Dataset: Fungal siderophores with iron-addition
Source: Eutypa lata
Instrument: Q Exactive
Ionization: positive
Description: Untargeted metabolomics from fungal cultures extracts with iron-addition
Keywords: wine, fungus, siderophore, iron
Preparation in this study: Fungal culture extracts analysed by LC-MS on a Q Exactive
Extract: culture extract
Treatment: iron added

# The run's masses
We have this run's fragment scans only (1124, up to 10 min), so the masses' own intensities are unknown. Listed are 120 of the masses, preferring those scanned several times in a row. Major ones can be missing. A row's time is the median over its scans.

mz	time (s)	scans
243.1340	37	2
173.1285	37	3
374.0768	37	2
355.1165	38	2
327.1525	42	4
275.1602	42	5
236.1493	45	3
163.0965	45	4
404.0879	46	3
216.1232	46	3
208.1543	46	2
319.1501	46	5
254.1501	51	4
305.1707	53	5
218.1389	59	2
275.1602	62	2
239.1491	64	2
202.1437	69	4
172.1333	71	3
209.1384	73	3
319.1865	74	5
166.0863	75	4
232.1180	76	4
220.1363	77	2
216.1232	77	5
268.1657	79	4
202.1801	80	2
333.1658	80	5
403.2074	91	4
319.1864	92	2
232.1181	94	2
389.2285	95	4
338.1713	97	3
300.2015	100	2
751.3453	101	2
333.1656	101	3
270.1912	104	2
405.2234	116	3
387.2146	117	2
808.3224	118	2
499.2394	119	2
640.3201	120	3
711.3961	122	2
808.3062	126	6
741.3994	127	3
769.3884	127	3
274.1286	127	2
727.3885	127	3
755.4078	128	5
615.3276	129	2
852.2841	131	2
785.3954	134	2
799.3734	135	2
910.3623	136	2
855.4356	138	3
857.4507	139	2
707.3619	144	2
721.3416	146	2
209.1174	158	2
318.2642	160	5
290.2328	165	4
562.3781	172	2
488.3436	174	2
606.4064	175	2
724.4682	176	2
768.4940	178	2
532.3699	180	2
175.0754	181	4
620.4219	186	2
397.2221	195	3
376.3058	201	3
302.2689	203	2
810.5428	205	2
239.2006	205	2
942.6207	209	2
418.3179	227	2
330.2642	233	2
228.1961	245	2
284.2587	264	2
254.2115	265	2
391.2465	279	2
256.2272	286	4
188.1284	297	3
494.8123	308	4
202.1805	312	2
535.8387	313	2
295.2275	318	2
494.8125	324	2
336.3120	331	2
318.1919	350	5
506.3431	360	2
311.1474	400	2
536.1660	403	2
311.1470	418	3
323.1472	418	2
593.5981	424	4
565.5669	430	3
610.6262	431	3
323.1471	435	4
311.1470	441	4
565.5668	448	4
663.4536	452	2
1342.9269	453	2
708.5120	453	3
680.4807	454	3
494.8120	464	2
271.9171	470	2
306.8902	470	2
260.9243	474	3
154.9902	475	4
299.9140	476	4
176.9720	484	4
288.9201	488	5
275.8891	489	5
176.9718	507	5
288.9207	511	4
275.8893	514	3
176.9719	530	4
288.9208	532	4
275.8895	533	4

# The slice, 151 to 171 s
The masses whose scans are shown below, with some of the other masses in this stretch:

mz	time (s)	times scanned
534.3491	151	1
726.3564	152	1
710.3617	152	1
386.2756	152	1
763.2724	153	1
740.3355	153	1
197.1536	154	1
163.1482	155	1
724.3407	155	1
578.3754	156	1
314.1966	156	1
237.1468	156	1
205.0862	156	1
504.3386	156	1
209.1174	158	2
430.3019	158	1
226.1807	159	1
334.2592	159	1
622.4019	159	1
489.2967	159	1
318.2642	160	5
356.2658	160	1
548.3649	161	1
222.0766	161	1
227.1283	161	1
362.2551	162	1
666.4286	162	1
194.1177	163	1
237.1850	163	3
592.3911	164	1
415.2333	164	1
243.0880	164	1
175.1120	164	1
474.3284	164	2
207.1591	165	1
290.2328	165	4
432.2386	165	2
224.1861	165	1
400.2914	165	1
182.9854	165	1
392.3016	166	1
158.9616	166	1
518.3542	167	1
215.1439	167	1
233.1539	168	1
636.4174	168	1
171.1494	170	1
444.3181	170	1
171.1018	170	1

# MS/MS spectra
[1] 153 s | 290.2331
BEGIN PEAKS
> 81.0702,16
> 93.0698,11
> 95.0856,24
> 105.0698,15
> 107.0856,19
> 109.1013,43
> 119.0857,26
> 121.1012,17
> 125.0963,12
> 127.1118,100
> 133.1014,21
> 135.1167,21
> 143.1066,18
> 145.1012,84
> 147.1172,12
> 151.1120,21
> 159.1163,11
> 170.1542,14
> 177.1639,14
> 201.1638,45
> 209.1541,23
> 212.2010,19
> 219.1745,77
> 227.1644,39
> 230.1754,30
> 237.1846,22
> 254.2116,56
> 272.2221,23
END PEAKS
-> Peaks explained: 254.2116 C15H28NO2+, 219.1745 C15H23O+, 201.1638 C15H21+, 145.1012 C11H13+, 127.1118 C8H15O+, 109.1013 C8H13+. Ion formula C15H32NO4+; adduct and structure open. Confidence 0.96.

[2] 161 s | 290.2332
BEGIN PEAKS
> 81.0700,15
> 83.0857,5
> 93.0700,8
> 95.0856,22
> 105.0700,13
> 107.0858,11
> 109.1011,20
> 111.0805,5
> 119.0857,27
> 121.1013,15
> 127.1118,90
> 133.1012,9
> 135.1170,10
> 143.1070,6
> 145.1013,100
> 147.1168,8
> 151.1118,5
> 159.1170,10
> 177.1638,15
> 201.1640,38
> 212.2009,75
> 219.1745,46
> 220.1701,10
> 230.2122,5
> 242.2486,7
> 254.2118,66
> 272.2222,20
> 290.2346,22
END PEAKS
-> Peaks explained: 145.1013 C11H13+, 127.1118 C8H15O+. The ion is best explained as C15H32NO4+.

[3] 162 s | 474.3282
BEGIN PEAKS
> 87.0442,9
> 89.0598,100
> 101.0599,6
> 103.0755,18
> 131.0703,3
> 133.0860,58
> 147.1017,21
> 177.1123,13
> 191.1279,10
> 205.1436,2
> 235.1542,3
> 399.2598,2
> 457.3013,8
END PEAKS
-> Assigned product ions: 457.3013 C21H45O10+, 177.1123 C8H17O4+, 133.0860 C6H13O3+, 131.0703 C6H11O3+, 89.0598 C4H9O2+, 87.0442 C4H7O2+. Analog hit: undecaethylene glycol | OCCOCCOCCOCCOCCOCCOCCOCCOCCOCCOCCO | [M+NH4]+ | delta -46.0055 | -CH2O2. Likely C21H44O10, observed as [M+NH4]+. The formula is firmer than the structure.

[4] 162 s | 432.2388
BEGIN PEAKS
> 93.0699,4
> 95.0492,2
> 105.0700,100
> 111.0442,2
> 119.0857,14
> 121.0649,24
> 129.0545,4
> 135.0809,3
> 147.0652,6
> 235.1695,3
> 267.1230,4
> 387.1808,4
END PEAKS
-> C24H34NO6+; most likely C24H30O6 as [M+NH4]+. No structure assigned. Confidence 0.96.

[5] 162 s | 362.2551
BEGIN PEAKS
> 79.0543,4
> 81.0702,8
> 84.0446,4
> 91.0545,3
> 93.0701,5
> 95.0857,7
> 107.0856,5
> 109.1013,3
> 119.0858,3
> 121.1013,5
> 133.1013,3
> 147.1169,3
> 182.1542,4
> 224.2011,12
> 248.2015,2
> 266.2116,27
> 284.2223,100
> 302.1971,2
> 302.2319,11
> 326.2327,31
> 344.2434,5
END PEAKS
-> Peaks explained: 326.2327 C18H32NO4+, 284.2223 C16H30NO3+. C18H36NO6+; most likely C18H35NO6 as [M+H]+. No structure assigned. Confidence 0.96.

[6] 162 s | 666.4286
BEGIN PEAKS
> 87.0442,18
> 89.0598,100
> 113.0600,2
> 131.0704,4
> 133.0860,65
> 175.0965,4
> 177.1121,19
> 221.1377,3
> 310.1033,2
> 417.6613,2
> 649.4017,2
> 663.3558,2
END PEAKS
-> C29H64NO15+; most likely C29H60O15 as [M+NH4]+. No structure assigned. Confidence 0.83. Class: Organooxygen compounds.
Candidates for C29H60O15 [M+NH4]+, with the chance of each:
- 0.16 COCCOCCOCCOCCOCCOCCOCCOCCOCCOCCOCCOCCOCCOCCO
- 0.06 OCCOCCOCCOCCOCCOCCOCCCOCCOCCOCCOCCOCCOCCOCCO (in silico)
- 0.78 none of these

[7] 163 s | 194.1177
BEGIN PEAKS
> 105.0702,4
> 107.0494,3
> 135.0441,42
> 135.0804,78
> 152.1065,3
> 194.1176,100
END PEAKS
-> Assigned product ions: 135.0804 C9H11O+, 135.0441 C8H7O2+, 105.0702 C8H9+. Ion formula C11H16NO2+; adduct and structure open. Confidence 0.99.

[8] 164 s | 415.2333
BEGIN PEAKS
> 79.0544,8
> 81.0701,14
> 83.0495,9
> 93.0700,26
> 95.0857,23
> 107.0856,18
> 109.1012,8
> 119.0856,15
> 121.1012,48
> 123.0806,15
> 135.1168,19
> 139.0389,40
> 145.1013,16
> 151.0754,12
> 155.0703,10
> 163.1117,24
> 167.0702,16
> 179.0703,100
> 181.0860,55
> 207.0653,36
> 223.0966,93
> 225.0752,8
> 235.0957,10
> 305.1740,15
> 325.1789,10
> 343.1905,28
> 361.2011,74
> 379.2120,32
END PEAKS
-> C21H35O8+; most likely C21H34O8 as [M+H]+. No structure assigned. Confidence 0.96.

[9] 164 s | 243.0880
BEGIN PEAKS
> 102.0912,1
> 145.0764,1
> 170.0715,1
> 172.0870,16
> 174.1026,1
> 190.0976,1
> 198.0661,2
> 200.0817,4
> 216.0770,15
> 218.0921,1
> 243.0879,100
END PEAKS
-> Neutral formula C12H10N4O2 ([M+H]+); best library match lumichrome, SMILES Cc1cc2nc3nc(O)nc(O)c3nc2cc1C. Class: Pteridines and derivatives.

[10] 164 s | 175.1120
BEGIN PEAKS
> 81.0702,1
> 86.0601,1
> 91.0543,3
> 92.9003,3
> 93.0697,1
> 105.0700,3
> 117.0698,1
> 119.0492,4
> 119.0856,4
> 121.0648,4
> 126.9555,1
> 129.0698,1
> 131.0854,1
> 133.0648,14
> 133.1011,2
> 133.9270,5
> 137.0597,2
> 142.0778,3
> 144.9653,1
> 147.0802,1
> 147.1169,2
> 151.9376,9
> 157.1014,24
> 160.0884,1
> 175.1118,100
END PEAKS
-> Ion formula C12H15O+; adduct and structure open. Confidence 1.00.

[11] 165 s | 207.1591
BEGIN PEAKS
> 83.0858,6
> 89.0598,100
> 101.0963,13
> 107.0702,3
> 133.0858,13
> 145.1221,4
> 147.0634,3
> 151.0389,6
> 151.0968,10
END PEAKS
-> Best structure, with high confidence: Triethylene glycol monobutyl ether, CCCCOCCOCCOCCO (C10H22O4, [M+H]+). Confidence 0.97. Class: Organooxygen compounds.
Candidates for C10H22O4 [M+H]+, with the chance of each:
- 0.97 Triethylene glycol monobutyl ether, CCCCOCCOCCOCCO
- 0.03 none of these

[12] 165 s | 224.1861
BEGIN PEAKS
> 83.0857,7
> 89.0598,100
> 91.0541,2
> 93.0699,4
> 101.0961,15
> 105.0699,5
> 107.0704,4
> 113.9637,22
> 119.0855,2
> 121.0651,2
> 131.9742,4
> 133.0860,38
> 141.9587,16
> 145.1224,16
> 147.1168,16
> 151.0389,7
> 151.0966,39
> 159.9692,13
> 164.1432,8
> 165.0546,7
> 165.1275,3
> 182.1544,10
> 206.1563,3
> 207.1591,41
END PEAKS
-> Elutes with scan 11, and together they fit one molecule, C10H22O4, as [M+H]+ there and [M+NH4]+ here. Best structure, with high confidence: Triethylene glycol monobutyl ether, CCCCOCCOCCOCCO (C10H22O4, [M+NH4]+). Confidence 0.96. Class: Organooxygen compounds.
Candidates for C10H22O4 [M+NH4]+, with the chance of each:
- 0.96 Triethylene glycol monobutyl ether, CCCCOCCOCCOCCO
- 0.04 none of these

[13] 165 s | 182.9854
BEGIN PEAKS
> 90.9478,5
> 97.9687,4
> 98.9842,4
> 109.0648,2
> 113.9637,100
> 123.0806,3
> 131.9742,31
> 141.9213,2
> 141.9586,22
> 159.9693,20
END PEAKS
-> Reads as inorganic or metal-containing ion. Confidence 0.80.

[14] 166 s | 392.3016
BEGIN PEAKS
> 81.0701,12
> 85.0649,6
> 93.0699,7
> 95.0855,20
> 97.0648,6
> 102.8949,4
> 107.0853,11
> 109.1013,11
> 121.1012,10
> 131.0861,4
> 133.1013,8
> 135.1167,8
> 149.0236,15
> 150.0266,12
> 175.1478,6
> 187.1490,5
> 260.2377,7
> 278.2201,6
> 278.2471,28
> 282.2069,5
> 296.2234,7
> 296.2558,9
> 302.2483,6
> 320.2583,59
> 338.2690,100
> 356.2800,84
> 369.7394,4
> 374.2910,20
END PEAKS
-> Ion formula C20H42NO6+; adduct and structure open. Confidence 0.99.

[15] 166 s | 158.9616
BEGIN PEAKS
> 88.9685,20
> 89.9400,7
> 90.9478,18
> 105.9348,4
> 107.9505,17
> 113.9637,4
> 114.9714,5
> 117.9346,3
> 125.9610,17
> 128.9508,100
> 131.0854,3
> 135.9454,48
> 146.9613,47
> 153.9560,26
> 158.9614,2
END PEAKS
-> Reads as salt cluster ion. Confidence 0.80.

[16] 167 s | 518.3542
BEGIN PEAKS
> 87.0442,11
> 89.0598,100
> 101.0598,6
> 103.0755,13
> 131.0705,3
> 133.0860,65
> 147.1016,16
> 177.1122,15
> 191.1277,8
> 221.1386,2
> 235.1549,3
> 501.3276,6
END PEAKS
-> C23H52NO11+; most likely C23H48O11 as [M+NH4]+. No structure assigned. Confidence 0.96. Class: Organooxygen compounds.

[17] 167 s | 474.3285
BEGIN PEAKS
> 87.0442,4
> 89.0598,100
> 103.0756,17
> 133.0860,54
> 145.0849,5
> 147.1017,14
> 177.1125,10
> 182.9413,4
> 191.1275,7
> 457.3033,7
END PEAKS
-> C21H48NO10+; most likely C21H44O10 as [M+NH4]+. No structure assigned. Confidence 0.98. Class: Organooxygen compounds.
Candidates for C21H44O10 [M+NH4]+, with the chance of each:
- 0.12 CCOCCOCCOCCOCCOCCOCCOCCOCCOCCOC
- 0.88 none of these

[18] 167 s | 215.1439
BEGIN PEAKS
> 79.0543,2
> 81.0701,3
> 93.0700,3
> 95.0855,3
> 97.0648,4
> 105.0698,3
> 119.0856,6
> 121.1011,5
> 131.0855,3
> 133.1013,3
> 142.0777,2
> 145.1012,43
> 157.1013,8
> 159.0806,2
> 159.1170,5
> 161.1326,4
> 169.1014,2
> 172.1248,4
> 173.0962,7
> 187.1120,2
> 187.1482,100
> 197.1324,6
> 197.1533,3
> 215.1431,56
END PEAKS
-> Peaks explained: 197.1324 C15H17+, 187.1482 C14H19+, 173.0962 C12H13O+, 157.1013 C12H13+, 145.1012 C11H13+, 119.0856 C9H11+. Ion formula C15H19O+; adduct and structure open. Confidence 1.00.

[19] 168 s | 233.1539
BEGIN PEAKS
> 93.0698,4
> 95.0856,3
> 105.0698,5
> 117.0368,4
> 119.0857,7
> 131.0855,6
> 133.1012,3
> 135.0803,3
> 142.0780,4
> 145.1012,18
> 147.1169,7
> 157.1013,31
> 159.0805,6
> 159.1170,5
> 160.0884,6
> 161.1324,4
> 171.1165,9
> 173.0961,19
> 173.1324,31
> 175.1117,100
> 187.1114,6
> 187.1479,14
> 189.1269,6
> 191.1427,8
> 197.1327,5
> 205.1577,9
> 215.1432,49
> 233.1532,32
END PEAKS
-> Ion formula C15H21O2+; adduct and structure open. Confidence 1.00.

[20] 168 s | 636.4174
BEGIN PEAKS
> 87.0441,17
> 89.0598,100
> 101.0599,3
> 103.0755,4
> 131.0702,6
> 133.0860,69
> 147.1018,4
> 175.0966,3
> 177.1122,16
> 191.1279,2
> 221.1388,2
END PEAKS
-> C28H62NO14+; most likely C28H58O14 as [M+NH4]+. No structure assigned. Confidence 0.93. Class: Organooxygen compounds.
Candidates for C28H58O14 [M+NH4]+, with the chance of each:
- 0.19 CCOCCOCCOCCOCCOCCOCCOCCOCCOCCOCCOCCOCCOCCO
- 0.13 OCCOCCOCCOCCOCCOCCOCCCCOCCOCCOCCOCCOCCOCCO (in silico)
- 0.68 none of these

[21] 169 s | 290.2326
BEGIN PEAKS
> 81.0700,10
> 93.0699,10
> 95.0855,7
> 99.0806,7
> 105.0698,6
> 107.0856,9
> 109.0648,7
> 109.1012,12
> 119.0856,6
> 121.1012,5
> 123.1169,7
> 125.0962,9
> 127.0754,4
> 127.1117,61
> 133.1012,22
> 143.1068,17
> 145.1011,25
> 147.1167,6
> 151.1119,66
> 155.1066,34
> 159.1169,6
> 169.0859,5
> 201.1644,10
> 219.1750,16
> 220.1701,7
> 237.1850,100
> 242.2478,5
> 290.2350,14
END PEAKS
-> Fragment formulas: 237.1850 C15H25O2+, 155.1066 C9H15O2+, 151.1119 C10H15O+, 145.1011 C11H13+, 133.1012 C10H13+, 127.1117 C8H15O+. C15H32NO4+; most likely C15H28O4 as [M+NH4]+. No structure assigned. Confidence 0.92.

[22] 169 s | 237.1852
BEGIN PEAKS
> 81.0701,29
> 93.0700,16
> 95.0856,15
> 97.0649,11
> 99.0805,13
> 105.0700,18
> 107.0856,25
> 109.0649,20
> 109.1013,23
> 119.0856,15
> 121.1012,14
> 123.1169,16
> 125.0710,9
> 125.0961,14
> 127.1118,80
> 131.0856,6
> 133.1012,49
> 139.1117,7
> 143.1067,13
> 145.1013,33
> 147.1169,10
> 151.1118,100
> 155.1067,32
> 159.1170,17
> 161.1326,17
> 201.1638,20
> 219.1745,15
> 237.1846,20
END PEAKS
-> Ion formula C15H25O2+; adduct and structure open. Confidence 1.00.

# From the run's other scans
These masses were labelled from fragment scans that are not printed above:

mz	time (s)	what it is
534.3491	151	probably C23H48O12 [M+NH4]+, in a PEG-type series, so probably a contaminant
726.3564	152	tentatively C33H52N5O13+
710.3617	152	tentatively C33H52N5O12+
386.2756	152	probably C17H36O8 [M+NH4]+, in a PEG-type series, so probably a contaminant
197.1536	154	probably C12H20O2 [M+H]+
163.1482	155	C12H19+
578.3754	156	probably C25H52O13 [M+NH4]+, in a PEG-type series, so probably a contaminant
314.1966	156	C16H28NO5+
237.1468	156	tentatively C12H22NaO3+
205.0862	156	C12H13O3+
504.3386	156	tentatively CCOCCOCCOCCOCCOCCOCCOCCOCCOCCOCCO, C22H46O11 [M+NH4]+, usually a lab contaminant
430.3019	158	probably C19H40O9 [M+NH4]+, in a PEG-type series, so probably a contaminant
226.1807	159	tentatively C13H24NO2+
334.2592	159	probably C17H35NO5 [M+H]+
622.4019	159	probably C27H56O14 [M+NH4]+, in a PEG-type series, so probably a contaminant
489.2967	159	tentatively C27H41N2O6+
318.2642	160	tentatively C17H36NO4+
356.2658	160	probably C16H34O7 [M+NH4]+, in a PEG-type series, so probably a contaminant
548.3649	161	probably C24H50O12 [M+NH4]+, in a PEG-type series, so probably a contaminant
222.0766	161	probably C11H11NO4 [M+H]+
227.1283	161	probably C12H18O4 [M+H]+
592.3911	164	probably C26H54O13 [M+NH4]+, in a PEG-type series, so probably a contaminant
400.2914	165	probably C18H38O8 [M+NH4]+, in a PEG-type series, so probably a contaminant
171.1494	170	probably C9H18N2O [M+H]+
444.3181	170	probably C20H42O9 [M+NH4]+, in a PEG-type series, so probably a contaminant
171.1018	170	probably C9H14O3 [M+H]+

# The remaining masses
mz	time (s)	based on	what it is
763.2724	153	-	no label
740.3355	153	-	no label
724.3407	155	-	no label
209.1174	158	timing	probably [M+H-H2O]+ of the molecule that gives 227.1283 (C12H18O4)
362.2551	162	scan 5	probably C18H35NO6 [M+H]+
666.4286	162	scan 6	probably C29H60O15 [M+NH4]+, in a PEG-type series, so probably a contaminant
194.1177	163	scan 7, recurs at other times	C11H16NO2+ (perhaps background, or a peak's tail)
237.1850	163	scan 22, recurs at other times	C15H25O2+ (perhaps background, or a peak's tail)
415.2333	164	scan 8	probably C21H34O8 [M+H]+
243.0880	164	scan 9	putatively lumichrome, C12H10N4O2 [M+H]+
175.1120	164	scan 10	C12H15O+
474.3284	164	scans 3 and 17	probably C21H44O10 [M+NH4]+, in a PEG-type series, so probably a contaminant
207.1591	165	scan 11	Triethylene glycol monobutyl ether, C10H22O4 [M+H]+, usually a lab contaminant
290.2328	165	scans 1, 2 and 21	probably C15H28O4 [M+NH4]+
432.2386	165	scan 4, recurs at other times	probably C24H30O6 [M+NH4]+ (perhaps background, or a peak's tail)
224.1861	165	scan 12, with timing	probably [M+NH4]+ of the molecule that gives 207.1591 (Triethylene glycol monobutyl ether), usually a lab contaminant
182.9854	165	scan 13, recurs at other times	probably an inorganic or metal-containing ion (perhaps background, or a peak's tail)
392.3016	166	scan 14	C20H42NO6+
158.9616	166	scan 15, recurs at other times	probably a salt cluster ion (perhaps background, or a peak's tail)
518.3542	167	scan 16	probably C23H48O11 [M+NH4]+, in a PEG-type series, so probably a contaminant
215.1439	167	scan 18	C15H19O+
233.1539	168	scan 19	C15H21O2+
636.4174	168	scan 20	probably C28H58O14 [M+NH4]+, in a PEG-type series, so probably a contaminant

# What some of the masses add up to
- At 161 s, 2 masses probably come from one molecule, C12H18O4: 227.1283 [M+H]+ and 209.1174 [M+H-H2O]+.
- At 165 s, 2 masses probably come from one molecule, Triethylene glycol monobutyl ether (C10H22O4), usually a lab contaminant: 207.1591 [M+H]+ and 224.1861 [M+NH4]+.